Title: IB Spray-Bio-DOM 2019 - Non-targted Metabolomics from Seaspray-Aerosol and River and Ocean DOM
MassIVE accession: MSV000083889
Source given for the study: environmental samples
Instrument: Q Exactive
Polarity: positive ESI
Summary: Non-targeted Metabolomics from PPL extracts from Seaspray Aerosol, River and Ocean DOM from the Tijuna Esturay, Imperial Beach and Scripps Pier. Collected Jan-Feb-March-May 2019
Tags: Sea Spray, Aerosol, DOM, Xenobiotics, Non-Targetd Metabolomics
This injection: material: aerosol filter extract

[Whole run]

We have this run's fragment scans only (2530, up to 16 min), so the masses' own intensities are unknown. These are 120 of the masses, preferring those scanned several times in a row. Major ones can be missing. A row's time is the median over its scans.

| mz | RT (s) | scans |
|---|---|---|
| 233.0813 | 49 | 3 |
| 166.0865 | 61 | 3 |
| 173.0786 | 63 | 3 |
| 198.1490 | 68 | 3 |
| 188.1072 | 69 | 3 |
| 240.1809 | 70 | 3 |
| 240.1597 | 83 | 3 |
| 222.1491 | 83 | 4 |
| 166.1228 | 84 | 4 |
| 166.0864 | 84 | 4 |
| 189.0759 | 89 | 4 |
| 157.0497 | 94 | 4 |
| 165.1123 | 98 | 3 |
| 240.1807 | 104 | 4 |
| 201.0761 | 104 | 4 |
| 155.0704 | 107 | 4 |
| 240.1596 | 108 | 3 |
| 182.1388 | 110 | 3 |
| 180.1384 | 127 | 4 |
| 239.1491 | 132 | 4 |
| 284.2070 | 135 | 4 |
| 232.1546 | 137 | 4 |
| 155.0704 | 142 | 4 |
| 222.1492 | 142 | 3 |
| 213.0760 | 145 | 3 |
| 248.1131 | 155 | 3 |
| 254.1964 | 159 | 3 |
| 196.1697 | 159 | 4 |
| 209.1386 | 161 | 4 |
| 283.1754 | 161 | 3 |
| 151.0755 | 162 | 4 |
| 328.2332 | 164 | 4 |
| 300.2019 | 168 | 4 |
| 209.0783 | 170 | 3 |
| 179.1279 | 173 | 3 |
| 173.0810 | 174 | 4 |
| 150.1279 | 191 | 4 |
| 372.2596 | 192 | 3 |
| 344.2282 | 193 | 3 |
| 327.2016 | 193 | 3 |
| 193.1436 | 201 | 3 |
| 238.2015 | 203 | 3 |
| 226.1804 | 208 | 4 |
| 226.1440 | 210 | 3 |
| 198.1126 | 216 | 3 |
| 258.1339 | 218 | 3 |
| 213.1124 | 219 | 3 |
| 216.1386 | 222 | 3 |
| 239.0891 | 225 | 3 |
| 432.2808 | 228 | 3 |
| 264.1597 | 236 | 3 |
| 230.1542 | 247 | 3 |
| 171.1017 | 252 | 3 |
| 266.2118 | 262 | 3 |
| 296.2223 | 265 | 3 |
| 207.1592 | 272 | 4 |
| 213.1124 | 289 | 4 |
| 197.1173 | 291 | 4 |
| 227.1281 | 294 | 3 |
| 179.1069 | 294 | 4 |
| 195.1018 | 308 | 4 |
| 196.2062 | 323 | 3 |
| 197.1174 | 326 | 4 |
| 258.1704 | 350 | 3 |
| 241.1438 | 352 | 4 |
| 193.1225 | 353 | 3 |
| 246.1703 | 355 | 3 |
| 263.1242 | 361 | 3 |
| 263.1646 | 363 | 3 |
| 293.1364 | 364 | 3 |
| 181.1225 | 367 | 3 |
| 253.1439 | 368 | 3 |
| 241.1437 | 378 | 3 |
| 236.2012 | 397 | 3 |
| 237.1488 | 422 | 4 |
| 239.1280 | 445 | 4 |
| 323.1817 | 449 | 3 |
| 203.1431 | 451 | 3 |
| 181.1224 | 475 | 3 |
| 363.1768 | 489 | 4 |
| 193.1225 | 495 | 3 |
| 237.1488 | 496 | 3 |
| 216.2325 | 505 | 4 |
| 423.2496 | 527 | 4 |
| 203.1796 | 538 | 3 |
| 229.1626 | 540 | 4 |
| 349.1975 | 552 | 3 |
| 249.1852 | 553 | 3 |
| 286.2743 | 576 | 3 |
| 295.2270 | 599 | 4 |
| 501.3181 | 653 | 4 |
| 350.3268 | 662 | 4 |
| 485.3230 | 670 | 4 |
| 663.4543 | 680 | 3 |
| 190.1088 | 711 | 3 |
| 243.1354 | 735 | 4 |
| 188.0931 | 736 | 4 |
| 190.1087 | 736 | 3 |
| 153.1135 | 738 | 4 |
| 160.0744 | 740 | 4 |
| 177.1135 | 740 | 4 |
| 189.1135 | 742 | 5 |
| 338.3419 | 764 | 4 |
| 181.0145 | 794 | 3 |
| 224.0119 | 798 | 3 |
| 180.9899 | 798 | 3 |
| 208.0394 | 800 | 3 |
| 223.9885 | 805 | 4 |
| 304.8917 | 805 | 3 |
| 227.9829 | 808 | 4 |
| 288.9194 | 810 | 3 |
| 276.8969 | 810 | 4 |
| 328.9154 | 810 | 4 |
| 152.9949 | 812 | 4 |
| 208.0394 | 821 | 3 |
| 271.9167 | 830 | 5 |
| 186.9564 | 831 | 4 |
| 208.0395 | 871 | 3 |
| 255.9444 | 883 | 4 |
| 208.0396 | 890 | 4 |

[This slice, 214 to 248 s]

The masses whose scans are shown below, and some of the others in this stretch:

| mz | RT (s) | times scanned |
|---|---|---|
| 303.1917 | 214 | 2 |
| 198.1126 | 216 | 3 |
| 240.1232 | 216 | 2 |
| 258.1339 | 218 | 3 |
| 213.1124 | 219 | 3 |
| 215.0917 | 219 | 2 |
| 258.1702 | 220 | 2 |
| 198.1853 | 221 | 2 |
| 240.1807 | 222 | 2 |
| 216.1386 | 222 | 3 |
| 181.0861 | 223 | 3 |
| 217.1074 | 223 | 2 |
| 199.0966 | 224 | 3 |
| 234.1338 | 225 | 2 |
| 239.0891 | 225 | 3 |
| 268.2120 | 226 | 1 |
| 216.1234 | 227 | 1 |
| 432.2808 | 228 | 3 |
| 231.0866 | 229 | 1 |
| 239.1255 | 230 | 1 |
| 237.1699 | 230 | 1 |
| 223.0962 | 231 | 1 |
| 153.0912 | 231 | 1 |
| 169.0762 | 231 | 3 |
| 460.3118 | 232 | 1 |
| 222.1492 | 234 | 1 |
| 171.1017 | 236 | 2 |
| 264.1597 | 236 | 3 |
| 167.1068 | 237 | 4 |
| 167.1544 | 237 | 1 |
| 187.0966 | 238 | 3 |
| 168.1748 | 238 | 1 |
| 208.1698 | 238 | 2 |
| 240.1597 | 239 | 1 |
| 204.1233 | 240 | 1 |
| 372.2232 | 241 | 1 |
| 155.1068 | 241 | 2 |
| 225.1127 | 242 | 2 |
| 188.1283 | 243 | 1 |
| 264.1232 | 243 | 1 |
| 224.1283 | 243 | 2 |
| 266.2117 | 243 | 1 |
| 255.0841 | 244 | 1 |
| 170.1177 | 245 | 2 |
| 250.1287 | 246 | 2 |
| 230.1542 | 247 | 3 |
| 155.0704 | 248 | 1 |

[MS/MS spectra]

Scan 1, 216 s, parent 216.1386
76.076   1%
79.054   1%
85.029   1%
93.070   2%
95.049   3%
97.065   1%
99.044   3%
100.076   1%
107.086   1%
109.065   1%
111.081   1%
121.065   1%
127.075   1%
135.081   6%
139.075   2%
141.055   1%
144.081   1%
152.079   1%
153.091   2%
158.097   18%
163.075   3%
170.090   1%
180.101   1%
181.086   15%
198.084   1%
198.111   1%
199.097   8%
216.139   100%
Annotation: Likely formula C14H17NO ([M+H]+, ion C14H18NO+).

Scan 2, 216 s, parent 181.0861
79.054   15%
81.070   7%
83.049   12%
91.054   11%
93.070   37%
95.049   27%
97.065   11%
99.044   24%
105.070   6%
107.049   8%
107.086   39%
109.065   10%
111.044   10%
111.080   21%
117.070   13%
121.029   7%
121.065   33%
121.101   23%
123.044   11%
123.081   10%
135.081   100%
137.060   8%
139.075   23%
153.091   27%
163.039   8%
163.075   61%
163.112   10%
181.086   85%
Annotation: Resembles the [M+H-H2O]+ spectrum of 3,4-dihydroxyphenylglycol (OCC(O)c1ccc(O)c(O)c1, m/z 153.0546); the precursor differs by +C2H4. Ion formula C10H13O3+. The formula is firmer than the structure.
Peak formulas, by exact mass: m/z 181.086 C10H13O3+ precursor | m/z 163.075 C10H11O2+ (H2O lost) | m/z 153.091 C9H13O2+ (CO lost) | m/z 139.075 C8H11O2+ (C2H2O lost) | m/z 137.060 C8H9O2+ (C2H4O lost) | m/z 135.081 C9H11O+ (CH2O2 lost) | m/z 123.044 C7H7O2+ (C3H6O lost) | m/z 121.065 C8H9O+ (C2H4O2 lost) | m/z 111.080 C7H11O+ (C3H2O2 lost) | m/z 111.044 C6H7O2+ (C4H6O lost) | m/z 107.086 C8H11+ (C2H2O3 lost) | m/z 107.049 C7H7O+ (C3H6O2 lost) | m/z 97.065 C6H9O+ (C4H4O2 lost) | m/z 95.049 C6H7O+ (C4H6O2 lost) | m/z 93.070 C7H9+ (C3H4O3 lost) | m/z 83.049 C5H7O+ (C5H6O2 lost) | m/z 81.070 C6H9+ (C4H4O3 lost) | m/z 79.054 C6H7+ (C4H6O3 lost)

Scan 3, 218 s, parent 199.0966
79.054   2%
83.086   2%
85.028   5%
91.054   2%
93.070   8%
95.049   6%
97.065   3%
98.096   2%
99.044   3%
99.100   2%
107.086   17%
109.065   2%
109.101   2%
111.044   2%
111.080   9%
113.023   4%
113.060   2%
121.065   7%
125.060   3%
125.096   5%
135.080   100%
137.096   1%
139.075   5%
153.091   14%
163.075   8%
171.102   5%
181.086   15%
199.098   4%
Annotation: The ion is C10H15O4+.
Peak formulas, by exact mass: m/z 199.098 C10H15O4+ precursor | m/z 181.086 C10H13O3+ (H2O lost) | m/z 171.102 C9H15O3+ (CO lost) | m/z 163.075 C10H11O2+ (2 H2O lost) | m/z 153.091 C9H13O2+ (CH2O2 lost) | m/z 139.075 C8H11O2+ (C2H4O2 lost) | m/z 135.080 C9H11O+ (CH2O2 + H2O lost) | m/z 125.096 C8H13O+ (C2H2O3 lost) | m/z 121.065 C8H9O+ (C2H6O3 lost) | m/z 111.080 C7H11O+ (C3H4O3 lost) | m/z 107.086 C8H11+ (C2H4O4 lost) | m/z 95.049 C6H7O+ (C4H8O3 lost) | m/z 93.070 C7H9+ (C3H6O4 lost) | m/z 85.028 C4H5O2+ (C6H10O2 lost)

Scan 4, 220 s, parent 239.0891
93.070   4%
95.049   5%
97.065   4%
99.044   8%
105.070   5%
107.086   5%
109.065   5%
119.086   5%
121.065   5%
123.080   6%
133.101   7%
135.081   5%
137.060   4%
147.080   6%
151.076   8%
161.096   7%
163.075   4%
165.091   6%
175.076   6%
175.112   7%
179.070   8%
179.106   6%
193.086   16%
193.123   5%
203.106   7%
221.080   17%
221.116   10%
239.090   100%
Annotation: Tentative composition C10H16NaO5+.
Peak formulas, by exact mass: m/z 239.090 C10H16NaO5+ precursor | m/z 179.070 C10H11O3+ | m/z 165.091 C10H13O2+ | m/z 163.075 C10H11O2+ | m/z 151.076 C9H11O2+ | m/z 147.080 C10H11O+ | m/z 137.060 C8H9O2+ | m/z 135.081 C9H11O+ | m/z 121.065 C8H9O+ | m/z 119.086 C9H11+ | m/z 109.065 C7H9O+ (C3H7NaO4 lost) | m/z 107.086 C8H11+ (C2H5NaO5 lost) | m/z 105.070 C8H9+ | m/z 99.044 C5H7O2+ (C5H9NaO3 lost) | m/z 97.065 C6H9O+ (C4H7NaO4 lost) | m/z 95.049 C6H7O+ (C4H9NaO4 lost) | m/z 93.070 C7H9+ (C3H7NaO5 lost)

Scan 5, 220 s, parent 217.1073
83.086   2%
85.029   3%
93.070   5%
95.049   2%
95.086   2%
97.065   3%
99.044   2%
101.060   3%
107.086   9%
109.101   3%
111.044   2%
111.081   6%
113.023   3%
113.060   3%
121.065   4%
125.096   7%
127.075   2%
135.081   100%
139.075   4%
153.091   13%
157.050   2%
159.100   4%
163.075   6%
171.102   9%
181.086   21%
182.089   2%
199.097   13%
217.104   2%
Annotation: Likely formula C10H16O5 ([M+H]+, ion C10H17O5+).
Peak formulas, by exact mass: m/z 199.097 C10H15O4+ (H2O lost) | m/z 181.086 C10H13O3+ (2 H2O lost) | m/z 171.102 C9H15O3+ (CH2O2 lost) | m/z 163.075 C10H11O2+ (3 H2O lost) | m/z 153.091 C9H13O2+ (CH2O2 + H2O lost) | m/z 139.075 C8H11O2+ (C2H6O3 lost) | m/z 135.081 C9H11O+ | m/z 125.096 C8H13O+ (C2H4O4 lost) | m/z 121.065 C8H9O+ | m/z 111.081 C7H11O+ (C3H6O4 lost) | m/z 107.086 C8H11+ (C2H6O5 lost) | m/z 93.070 C7H9+ (C3H8O5 lost)

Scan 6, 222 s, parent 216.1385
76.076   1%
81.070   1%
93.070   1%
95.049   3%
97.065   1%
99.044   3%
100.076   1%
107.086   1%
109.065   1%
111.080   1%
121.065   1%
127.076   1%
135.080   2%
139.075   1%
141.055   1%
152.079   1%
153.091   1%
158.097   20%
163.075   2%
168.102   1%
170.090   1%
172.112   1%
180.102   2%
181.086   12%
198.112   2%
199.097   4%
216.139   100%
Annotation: Likely formula C14H17NO ([M+H]+, ion C14H18NO+).
Peak formulas, by exact mass: m/z 216.139 C14H18NO+ precursor | m/z 158.097 C11H12N+ (C3H6O lost) | m/z 135.080 C9H11O+ (C5H7N lost) | m/z 97.065 C6H9O+ (C8H9N lost) | m/z 95.049 C6H7O+ (C8H11N lost) | m/z 76.076 C3H10NO+ (C11H8 lost)

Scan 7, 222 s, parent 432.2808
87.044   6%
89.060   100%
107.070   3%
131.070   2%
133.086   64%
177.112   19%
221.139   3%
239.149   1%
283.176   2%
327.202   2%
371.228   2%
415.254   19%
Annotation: Likely Nonaethylene glycol, OCCOCCOCCOCCOCCOCCOCCOCCOCCO (C18H38O10, [M+NH4]+). Likely class: Organooxygen compounds.
Peak formulas, by exact mass: m/z 415.254 C18H39O10+ (NH3 lost) | m/z 177.112 C8H17O4+ | m/z 89.060 C4H9O2+ | m/z 87.044 C4H7O2+
Structure candidates for C18H38O10 [M+NH4]+, most likely first: Nonaethylene glycol, OCCOCCOCCOCCOCCOCCOCCOCCOCCO, p=72% | other, p=28%

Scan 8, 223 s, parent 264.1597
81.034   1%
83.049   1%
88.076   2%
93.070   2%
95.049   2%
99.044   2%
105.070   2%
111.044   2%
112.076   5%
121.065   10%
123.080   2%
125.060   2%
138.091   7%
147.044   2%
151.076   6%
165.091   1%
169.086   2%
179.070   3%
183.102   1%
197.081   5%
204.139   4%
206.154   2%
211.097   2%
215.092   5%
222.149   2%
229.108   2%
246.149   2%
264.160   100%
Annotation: The ion is C15H22NO3+.
Peak formulas, by exact mass: m/z 264.160 C15H22NO3+ precursor | m/z 246.149 C15H20NO2+ (H2O lost) | m/z 222.149 C13H20NO2+ (C2H2O lost) | m/z 206.154 C13H20NO+ (C2H2O2 lost) | m/z 204.139 C13H18NO+ (C2H4O2 lost) | m/z 183.102 C10H15O3+ (C5H7N lost) | m/z 179.070 C10H11O3+ (C5H11N lost) | m/z 169.086 C9H13O3+ (C6H9N lost) | m/z 165.091 C10H13O2+ (C5H9NO lost) | m/z 151.076 C9H11O2+ (C6H11NO lost) | m/z 147.044 C9H7O2+ (C6H15NO lost) | m/z 138.091 C8H12NO+ (C7H10O2 lost) | m/z 125.060 C7H9O2+ (C8H13NO lost) | m/z 121.065 C8H9O+ (C7H13NO2 lost) | m/z 112.076 C6H10NO+ (C9H12O2 lost) | m/z 111.044 C6H7O2+ (C9H15NO lost) | m/z 105.070 C8H9+ (C7H13NO3 lost) | m/z 99.044 C5H7O2+ (C10H15NO lost) | m/z 95.049 C6H7O+ (C9H15NO2 lost) | m/z 93.070 C7H9+ (C8H13NO3 lost) | m/z 88.076 C4H10NO+ (C11H12O2 lost) | m/z 83.049 C5H7O+ (C10H15NO2 lost) | m/z 81.034 C5H5O+ (C10H17NO2 lost)

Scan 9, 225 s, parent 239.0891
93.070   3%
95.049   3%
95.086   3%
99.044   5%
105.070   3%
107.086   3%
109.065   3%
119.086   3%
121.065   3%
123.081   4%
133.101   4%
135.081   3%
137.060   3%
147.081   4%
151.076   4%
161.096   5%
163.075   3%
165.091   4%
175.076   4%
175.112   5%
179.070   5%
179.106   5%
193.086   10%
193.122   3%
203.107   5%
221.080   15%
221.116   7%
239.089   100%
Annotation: Comes out with scan 5, and the two masses fit one molecule, C10H16O5, as [M+H]+ there and [M+Na]+ here. The ion is then C10H16NaO5+.
Peak formulas, by exact mass: m/z 239.089 C10H16NaO5+ precursor | m/z 179.070 C10H11O3+ | m/z 165.091 C10H13O2+ | m/z 163.075 C10H11O2+ | m/z 151.076 C9H11O2+ | m/z 147.081 C10H11O+ | m/z 137.060 C8H9O2+ | m/z 135.081 C9H11O+ | m/z 121.065 C8H9O+ | m/z 119.086 C9H11+ | m/z 109.065 C7H9O+ (C3H7NaO4 lost) | m/z 107.086 C8H11+ (C2H5NaO5 lost) | m/z 105.070 C8H9+ | m/z 99.044 C5H7O2+ (C5H9NaO3 lost) | m/z 95.086 C7H11+ (C3H5NaO5 lost) | m/z 95.049 C6H7O+ (C4H9NaO4 lost) | m/z 93.070 C7H9+ (C3H7NaO5 lost)

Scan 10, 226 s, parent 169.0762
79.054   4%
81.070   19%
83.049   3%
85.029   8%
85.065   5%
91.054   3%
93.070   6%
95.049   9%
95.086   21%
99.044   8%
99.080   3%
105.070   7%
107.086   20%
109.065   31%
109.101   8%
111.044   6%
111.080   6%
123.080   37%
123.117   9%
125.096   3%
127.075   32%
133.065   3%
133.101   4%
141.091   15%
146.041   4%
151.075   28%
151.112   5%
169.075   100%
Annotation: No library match. Formula: undetermined. Low-mass fragments fit 109.101 C8H13+, 107.086 C8H11+, 105.070 C8H9+, 95.086 C7H11+, 93.070 C7H9+, 91.054 C7H7+, 81.070 C6H9+, 79.054 C6H7+.

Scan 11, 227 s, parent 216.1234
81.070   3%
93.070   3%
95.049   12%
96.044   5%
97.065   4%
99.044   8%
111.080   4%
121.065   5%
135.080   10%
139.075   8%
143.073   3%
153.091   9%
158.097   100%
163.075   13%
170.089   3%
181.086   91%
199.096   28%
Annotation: Likely formula C10H14O4 ([M+NH4]+, ion C10H18NO4+).
Peak formulas, by exact mass: m/z 199.096 C10H15O4+ (NH3 lost) | m/z 181.086 C10H13O3+ (H2O + NH3 lost) | m/z 163.075 C10H11O2+ (2 H2O + NH3 lost) | m/z 153.091 C9H13O2+ (CH5NO2 lost) | m/z 139.075 C8H11O2+ (C2H7NO2 lost) | m/z 135.080 C9H11O+ | m/z 121.065 C8H9O+ | m/z 99.044 C5H7O2+ (C5H11NO2 lost) | m/z 97.065 C6H9O+ (C4H9NO3 lost) | m/z 95.049 C6H7O+ (C4H11NO3 lost)
Structure candidates for C10H14O4 [M+NH4]+, most likely first: 1-(2-methyl-5-oxooxolan-2-yl)pentane-1,4-dione, CC(=O)CCC(=O)C1(C)CCC(=O)O1, p=41% | 5-methyl-5-[(5-oxooxolan-2-yl)methyl]oxolan-2-one, CC1(CC2CCC(=O)O2)CCC(=O)O1, p=15% | Cephalosporolide F, CC1CCC2(CC3OC(=O)CC3O2)O1, p=5% | other, p=39%

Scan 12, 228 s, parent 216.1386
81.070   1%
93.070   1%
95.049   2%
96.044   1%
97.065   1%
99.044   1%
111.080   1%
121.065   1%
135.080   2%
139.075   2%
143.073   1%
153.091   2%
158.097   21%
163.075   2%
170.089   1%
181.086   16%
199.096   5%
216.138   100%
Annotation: Likely formula C14H17NO ([M+H]+, ion C14H18NO+).

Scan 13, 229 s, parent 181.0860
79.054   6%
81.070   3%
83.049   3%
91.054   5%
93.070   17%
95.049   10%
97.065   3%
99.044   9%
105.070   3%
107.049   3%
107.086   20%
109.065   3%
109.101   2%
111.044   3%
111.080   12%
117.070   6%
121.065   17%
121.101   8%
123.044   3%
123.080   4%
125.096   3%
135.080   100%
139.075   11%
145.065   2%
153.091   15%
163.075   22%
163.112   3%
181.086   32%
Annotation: Level 3: related to the [M+H-H2O]+ ion of 3,4-dihydroxyphenylglycol, OCC(O)c1ccc(O)c(O)c1, with +C2H4 (+28.0313 Da). Ion formula C10H13O3+. The link is tentative.
Peak formulas, by exact mass: m/z 181.086 C10H13O3+ precursor | m/z 163.075 C10H11O2+ (H2O lost) | m/z 153.091 C9H13O2+ (CO lost) | m/z 139.075 C8H11O2+ (C2H2O lost) | m/z 135.080 C9H11O+ (CH2O2 lost) | m/z 125.096 C8H13O+ (C2O2 lost) | m/z 123.044 C7H7O2+ (C3H6O lost) | m/z 121.065 C8H9O+ (C2H4O2 lost) | m/z 111.080 C7H11O+ (C3H2O2 lost) | m/z 111.044 C6H7O2+ (C4H6O lost) | m/z 109.101 C8H13+ (C2O3 lost) | m/z 107.086 C8H11+ (C2H2O3 lost) | m/z 107.049 C7H7O+ (C3H6O2 lost) | m/z 97.065 C6H9O+ (C4H4O2 lost) | m/z 95.049 C6H7O+ (C4H6O2 lost) | m/z 93.070 C7H9+ (C3H4O3 lost) | m/z 83.049 C5H7O+ (C5H6O2 lost) | m/z 81.070 C6H9+ (C4H4O3 lost) | m/z 79.054 C6H7+ (C4H6O3 lost)

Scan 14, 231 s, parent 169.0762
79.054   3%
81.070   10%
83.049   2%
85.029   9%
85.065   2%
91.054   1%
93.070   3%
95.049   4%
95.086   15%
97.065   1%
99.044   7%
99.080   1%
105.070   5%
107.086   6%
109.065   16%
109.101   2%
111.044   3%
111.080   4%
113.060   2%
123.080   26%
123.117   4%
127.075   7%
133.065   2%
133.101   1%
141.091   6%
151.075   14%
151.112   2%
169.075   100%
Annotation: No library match. Formula: undetermined. Low-mass fragments fit 109.101 C8H13+, 107.086 C8H11+, 105.070 C8H9+, 95.086 C7H11+, 93.070 C7H9+, 91.054 C7H7+, 81.070 C6H9+, 79.054 C6H7+.

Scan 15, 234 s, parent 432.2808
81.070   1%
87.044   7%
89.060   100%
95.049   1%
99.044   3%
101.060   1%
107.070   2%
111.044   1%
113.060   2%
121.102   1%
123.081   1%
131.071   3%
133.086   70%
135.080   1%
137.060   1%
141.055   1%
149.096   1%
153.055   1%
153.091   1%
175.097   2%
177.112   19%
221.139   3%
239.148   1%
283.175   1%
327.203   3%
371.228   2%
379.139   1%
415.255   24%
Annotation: Likely Nonaethylene glycol, OCCOCCOCCOCCOCCOCCOCCOCCOCCO (C18H38O10, [M+NH4]+). Likely class: Organooxygen compounds.
Peak formulas, by exact mass: m/z 415.255 C18H39O10+ (NH3 lost) | m/z 177.112 C8H17O4+ | m/z 89.060 C4H9O2+ | m/z 87.044 C4H7O2+
Structure candidates for C18H38O10 [M+NH4]+, most likely first: Nonaethylene glycol, OCCOCCOCCOCCOCCOCCOCCOCCOCCO, p=72% | other, p=28%

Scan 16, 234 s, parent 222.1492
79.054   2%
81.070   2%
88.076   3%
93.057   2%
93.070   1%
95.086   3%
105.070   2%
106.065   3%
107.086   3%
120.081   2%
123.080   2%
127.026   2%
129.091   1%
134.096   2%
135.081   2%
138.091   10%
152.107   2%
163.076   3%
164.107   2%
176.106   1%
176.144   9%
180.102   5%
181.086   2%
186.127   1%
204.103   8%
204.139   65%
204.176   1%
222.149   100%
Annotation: The ion is C13H20NO2+.
Peak formulas, by exact mass: m/z 222.149 C13H20NO2+ precursor | m/z 204.139 C13H18NO+ (H2O lost) | m/z 180.102 C10H14NO2+ (C3H6 lost) | m/z 176.144 C12H18N+ (CH2O2 lost) | m/z 163.076 C10H11O2+ (C3H9N lost) | m/z 138.091 C8H12NO+ (C5H8O lost) | m/z 107.086 C8H11+ (C5H9NO2 lost) | m/z 106.065 C7H8N+ (C6H12O2 lost) | m/z 95.086 C7H11+ (C6H9NO2 lost)

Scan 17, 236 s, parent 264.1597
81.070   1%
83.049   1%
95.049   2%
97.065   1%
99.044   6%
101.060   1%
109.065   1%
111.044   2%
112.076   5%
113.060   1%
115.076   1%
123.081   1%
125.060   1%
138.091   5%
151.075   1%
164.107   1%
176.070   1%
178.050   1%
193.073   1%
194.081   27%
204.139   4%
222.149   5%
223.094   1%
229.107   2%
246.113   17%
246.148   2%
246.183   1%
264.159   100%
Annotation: The ion is C15H22NO3+.
Peak formulas, by exact mass: m/z 264.159 C15H22NO3+ precursor | m/z 246.148 C15H20NO2+ (H2O lost) | m/z 222.149 C13H20NO2+ (C2H2O lost) | m/z 204.139 C13H18NO+ (C2H4O2 lost) | m/z 194.081 C10H12NO3+ (C5H10 lost) | m/z 178.050 C9H8NO3+ (C6H14 lost) | m/z 176.070 C10H10NO2+ (C5H12O lost) | m/z 151.075 C9H11O2+ (C6H11NO lost) | m/z 138.091 C8H12NO+ (C7H10O2 lost) | m/z 125.060 C7H9O2+ (C8H13NO lost) | m/z 112.076 C6H10NO+ (C9H12O2 lost) | m/z 111.044 C6H7O2+ (C9H15NO lost) | m/z 101.060 C5H9O2+ (C10H13NO lost) | m/z 99.044 C5H7O2+ (C10H15NO lost) | m/z 95.049 C6H7O+ (C9H15NO2 lost)

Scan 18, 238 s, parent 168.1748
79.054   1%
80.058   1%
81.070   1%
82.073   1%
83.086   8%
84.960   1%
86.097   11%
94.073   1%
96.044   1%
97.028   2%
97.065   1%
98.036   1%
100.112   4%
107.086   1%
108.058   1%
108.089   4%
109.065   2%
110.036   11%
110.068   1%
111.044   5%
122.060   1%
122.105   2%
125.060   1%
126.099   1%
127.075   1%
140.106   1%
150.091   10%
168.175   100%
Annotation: Likely formula C11H21N ([M+H]+, ion C11H22N+).

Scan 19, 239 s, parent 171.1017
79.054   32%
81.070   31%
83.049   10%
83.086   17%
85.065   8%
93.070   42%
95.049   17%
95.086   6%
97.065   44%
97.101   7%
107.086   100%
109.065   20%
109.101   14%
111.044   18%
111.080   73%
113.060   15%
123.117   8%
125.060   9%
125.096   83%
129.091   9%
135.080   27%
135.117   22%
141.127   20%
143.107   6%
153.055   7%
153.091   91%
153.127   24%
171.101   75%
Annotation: The ion is C9H15O3+.
Peak formulas, by exact mass: m/z 171.101 C9H15O3+ precursor | m/z 153.091 C9H13O2+ (H2O lost) | m/z 143.107 C8H15O2+ (CO lost) | m/z 135.080 C9H11O+ (2 H2O lost) | m/z 129.091 C7H13O2+ (C2H2O lost) | m/z 125.096 C8H13O+ (CH2O2 lost) | m/z 125.060 C7H9O2+ (C2H6O lost) | m/z 113.060 C6H9O2+ (C3H6O lost) | m/z 111.080 C7H11O+ (C2H4O2 lost) | m/z 111.044 C6H7O2+ (C3H8O lost) | m/z 109.101 C8H13+ (CH2O3 lost) | m/z 109.065 C7H9O+ (C2H6O2 lost) | m/z 107.086 C8H11+ (CH2O2 + H2O lost) | m/z 97.101 C7H13+ (C2H2O3 lost) | m/z 97.065 C6H9O+ (C3H6O2 lost) | m/z 95.086 C7H11+ (C2H4O3 lost) | m/z 95.049 C6H7O+ (C3H8O2 lost) | m/z 93.070 C7H9+ (C2H6O3 lost) | m/z 85.065 C5H9O+ (C4H6O2 lost) | m/z 83.086 C6H11+ (C3H4O3 lost) | m/z 83.049 C5H7O+ (C4H8O2 lost) | m/z 81.070 C6H9+ (C3H6O3 lost) | m/z 79.054 C6H7+ (C3H8O3 lost)

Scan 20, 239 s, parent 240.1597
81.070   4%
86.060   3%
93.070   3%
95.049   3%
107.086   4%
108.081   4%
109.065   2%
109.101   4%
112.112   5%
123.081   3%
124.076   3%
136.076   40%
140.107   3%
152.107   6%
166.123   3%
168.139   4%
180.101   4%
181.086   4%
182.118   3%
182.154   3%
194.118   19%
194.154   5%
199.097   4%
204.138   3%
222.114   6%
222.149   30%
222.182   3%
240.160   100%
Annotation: Likely formula C13H21NO3 ([M+H]+, ion C13H22NO3+).
Peak formulas, by exact mass: m/z 240.160 C13H22NO3+ precursor | m/z 222.149 C13H20NO2+ (H2O lost) | m/z 204.138 C13H18NO+ (2 H2O lost) | m/z 194.154 C12H20NO+ (CH2O2 lost) | m/z 194.118 C11H16NO2+ (C2H6O lost) | m/z 182.154 C11H20NO+ (C2H2O2 lost) | m/z 182.118 C10H16NO2+ (C3H6O lost) | m/z 181.086 C10H13O3+ (C3H9N lost) | m/z 168.139 C10H18NO+ (C3H4O2 lost) | m/z 166.123 C10H16NO+ (C3H6O2 lost) | m/z 152.107 C9H14NO+ (C4H8O2 lost) | m/z 140.107 C8H14NO+ (C5H8O2 lost) | m/z 136.076 C8H10NO+ (C5H12O2 lost) | m/z 124.076 C7H10NO+ (C6H12O2 lost) | m/z 112.112 C7H14N+ (C6H8O3 lost) | m/z 109.101 C8H13+ (C5H9NO3 lost) | m/z 109.065 C7H9O+ (C6H13NO2 lost) | m/z 108.081 C7H10N+ (C6H12O3 lost) | m/z 107.086 C8H11+ (C5H11NO3 lost) | m/z 95.049 C6H7O+ (C7H15NO2 lost) | m/z 93.070 C7H9+ (C6H13NO3 lost) | m/z 86.060 C4H8NO+ (C9H14O2 lost) | m/z 81.070 C6H9+ (C7H13NO3 lost)
Structure candidates for C13H21NO3 [M+H]+, most likely first: isoetharine, CCC(NC(C)C)C(O)c1ccc(O)c(O)c1, p=16% | Alstoniaphylline B, CC1OCC2C(CC3C(=O)CC2N3C)C1CO, p=4% | other, p=80%

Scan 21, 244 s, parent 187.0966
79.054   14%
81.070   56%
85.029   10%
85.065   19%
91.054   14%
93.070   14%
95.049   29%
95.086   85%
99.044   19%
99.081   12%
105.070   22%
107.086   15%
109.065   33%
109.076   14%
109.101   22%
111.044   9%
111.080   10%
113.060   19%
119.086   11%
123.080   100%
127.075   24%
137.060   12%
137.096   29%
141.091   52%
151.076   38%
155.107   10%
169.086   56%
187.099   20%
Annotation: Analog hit: Hydroxyphenyllactic acid | O=C(O)C(O)Cc1ccc(O)cc1 | [M+H]+ | delta +4.0313 | +H4. That gives C9H14O4 ([M+H]+). The scaffold is a hypothesis.
Peak formulas, by exact mass: m/z 169.086 C9H13O3+ (H2O lost) | m/z 151.076 C9H11O2+ (2 H2O lost) | m/z 141.091 C8H13O2+ (CH2O2 lost) | m/z 137.060 C8H9O2+ | m/z 127.075 C7H11O2+ (C2H4O2 lost) | m/z 113.060 C6H9O2+ (C3H6O2 lost) | m/z 111.080 C7H11O+ (C2H4O3 lost) | m/z 109.101 C8H13+ (CH2O4 lost) | m/z 109.065 C7H9O+ (C2H6O3 lost) | m/z 99.081 C6H11O+ (C3H4O3 lost) | m/z 95.086 C7H11+ (C2H4O4 lost) | m/z 95.049 C6H7O+ (C3H8O3 lost) | m/z 93.070 C7H9+ (C2H6O4 lost) | m/z 91.054 C7H7+ | m/z 85.029 C4H5O2+ (C5H10O2 lost) | m/z 81.070 C6H9+ (C3H6O4 lost) | m/z 79.054 C6H7+ (C3H8O4 lost)

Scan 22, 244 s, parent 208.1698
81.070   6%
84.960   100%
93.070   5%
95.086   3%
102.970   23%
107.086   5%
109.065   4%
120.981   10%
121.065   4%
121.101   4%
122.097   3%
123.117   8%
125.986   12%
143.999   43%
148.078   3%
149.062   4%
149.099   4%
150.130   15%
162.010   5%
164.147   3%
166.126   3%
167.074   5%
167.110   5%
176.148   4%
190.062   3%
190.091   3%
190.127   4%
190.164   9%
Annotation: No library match. Formula: undetermined. Low-mass fragments fit 123.117 C9H15+, 107.086 C8H11+, 93.070 C7H9+, 81.070 C6H9+.

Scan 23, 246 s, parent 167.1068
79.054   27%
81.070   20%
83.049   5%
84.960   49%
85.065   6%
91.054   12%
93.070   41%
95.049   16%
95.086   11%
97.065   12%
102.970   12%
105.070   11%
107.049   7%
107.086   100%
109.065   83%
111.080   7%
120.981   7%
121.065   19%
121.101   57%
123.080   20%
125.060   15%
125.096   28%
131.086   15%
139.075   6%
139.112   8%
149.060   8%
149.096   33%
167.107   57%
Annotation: The ion is C10H15O2+.
Peak formulas, by exact mass: m/z 167.107 C10H15O2+ precursor | m/z 149.096 C10H13O+ (H2O lost) | m/z 139.112 C9H15O+ (CO lost) | m/z 139.075 C8H11O2+ (C2H4 lost) | m/z 131.086 C10H11+ (2 H2O lost) | m/z 125.096 C8H13O+ (C2H2O lost) | m/z 125.060 C7H9O2+ (C3H6 lost) | m/z 121.065 C8H9O+ (C2H6O lost) | m/z 111.080 C7H11O+ (C3H4O lost) | m/z 109.065 C7H9O+ (C3H6O lost) | m/z 107.086 C8H11+ (C2H4O2 lost) | m/z 107.049 C7H7O+ (C3H8O lost) | m/z 105.070 C8H9+ (C2H6O2 lost) | m/z 97.065 C6H9O+ (C4H6O lost) | m/z 95.086 C7H11+ (C3H4O2 lost) | m/z 95.049 C6H7O+ (C4H8O lost) | m/z 93.070 C7H9+ (C3H6O2 lost) | m/z 91.054 C7H7+ (C3H8O2 lost) | m/z 85.065 C5H9O+ (C5H6O lost) | m/z 83.049 C5H7O+ (C5H8O lost) | m/z 81.070 C6H9+ (C4H6O2 lost) | m/z 79.054 C6H7+ (C4H8O2 lost)

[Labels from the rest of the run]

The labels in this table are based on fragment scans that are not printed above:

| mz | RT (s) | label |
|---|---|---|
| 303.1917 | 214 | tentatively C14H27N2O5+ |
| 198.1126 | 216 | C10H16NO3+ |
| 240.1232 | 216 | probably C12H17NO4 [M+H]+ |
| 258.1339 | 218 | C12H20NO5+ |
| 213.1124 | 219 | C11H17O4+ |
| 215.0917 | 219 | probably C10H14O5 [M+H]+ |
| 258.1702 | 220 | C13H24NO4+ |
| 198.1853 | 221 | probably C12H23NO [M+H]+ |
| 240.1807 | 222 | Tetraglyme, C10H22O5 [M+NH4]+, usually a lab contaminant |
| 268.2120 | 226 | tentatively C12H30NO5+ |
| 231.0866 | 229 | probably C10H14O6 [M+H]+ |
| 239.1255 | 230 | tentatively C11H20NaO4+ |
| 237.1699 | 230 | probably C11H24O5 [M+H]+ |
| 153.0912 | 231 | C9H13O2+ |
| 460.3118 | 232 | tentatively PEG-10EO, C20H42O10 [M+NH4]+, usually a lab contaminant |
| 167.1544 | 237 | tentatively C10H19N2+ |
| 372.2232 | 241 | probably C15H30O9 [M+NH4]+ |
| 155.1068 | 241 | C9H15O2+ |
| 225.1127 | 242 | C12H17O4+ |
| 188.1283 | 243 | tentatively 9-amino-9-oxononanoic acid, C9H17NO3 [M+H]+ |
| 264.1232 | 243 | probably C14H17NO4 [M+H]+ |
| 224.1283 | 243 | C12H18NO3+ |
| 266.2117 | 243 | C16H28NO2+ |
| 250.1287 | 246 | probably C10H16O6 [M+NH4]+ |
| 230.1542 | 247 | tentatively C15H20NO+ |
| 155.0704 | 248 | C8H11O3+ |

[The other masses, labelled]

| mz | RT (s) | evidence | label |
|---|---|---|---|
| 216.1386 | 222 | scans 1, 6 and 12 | probably C14H17NO [M+H]+ |
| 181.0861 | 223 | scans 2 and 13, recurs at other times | C10H13O3+ (perhaps background, or a peak's tail) |
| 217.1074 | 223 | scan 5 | probably C10H16O5 [M+H]+ |
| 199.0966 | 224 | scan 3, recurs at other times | C10H15O4+ (perhaps background, or a peak's tail) |
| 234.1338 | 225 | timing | probably [M+NH4]+ of the molecule that gives 217.1074 (C10H16O5) |
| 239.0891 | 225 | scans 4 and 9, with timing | probably [M+Na]+ of the molecule that gives 217.1074 (C10H16O5) |
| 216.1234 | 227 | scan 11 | probably C10H14O4 [M+NH4]+ |
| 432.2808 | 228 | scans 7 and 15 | likely Nonaethylene glycol, C18H38O10 [M+NH4]+, usually a lab contaminant |
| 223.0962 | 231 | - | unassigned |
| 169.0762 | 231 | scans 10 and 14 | unassigned |
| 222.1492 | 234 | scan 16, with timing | probably [M+H-H2O]+ of the molecule that gives 240.1597 (C13H21NO3) |
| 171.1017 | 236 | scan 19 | C9H15O3+ |
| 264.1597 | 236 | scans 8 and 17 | C15H22NO3+ |
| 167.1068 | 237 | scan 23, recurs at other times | C10H15O2+ (perhaps background, or a peak's tail) |
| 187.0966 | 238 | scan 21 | probably C9H14O4 [M+H]+ |
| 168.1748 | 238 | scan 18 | probably C11H21N [M+H]+ |
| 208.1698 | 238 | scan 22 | unassigned |
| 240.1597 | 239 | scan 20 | probably C13H21NO3 [M+H]+ |
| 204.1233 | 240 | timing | probably [M+NH4]+ of the molecule that gives 187.0966 (C9H14O4) |
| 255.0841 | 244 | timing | probably [M+Na]+ of the molecule that gives 250.1287 (C10H16O6) |
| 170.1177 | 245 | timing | probably [M+H-H2O]+ of the molecule that gives 188.1283 (tentatively 9-amino-9-oxononanoic acid) |

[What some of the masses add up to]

- At 223 s, 3 masses probably come from one molecule, C10H16O5: 217.1074 [M+H]+, 239.0891 [M+Na]+ and 234.1338 [M+NH4]+.
- At 238 s, 2 masses probably come from one molecule, C9H14O4: 187.0966 [M+H]+ and 204.1233 [M+NH4]+.
- At 239 s, 2 masses probably come from one molecule, C13H21NO3: 240.1597 [M+H]+ and 222.1492 [M+H-H2O]+.
- At 243 s, 2 masses probably come from one molecule, tentatively 9-amino-9-oxononanoic acid (C9H17NO3): 188.1283 [M+H]+ and 170.1177 [M+H-H2O]+.
- At 246 s, 2 masses probably come from one molecule, C10H16O6: 250.1287 [M+NH4]+ and 255.0841 [M+Na]+.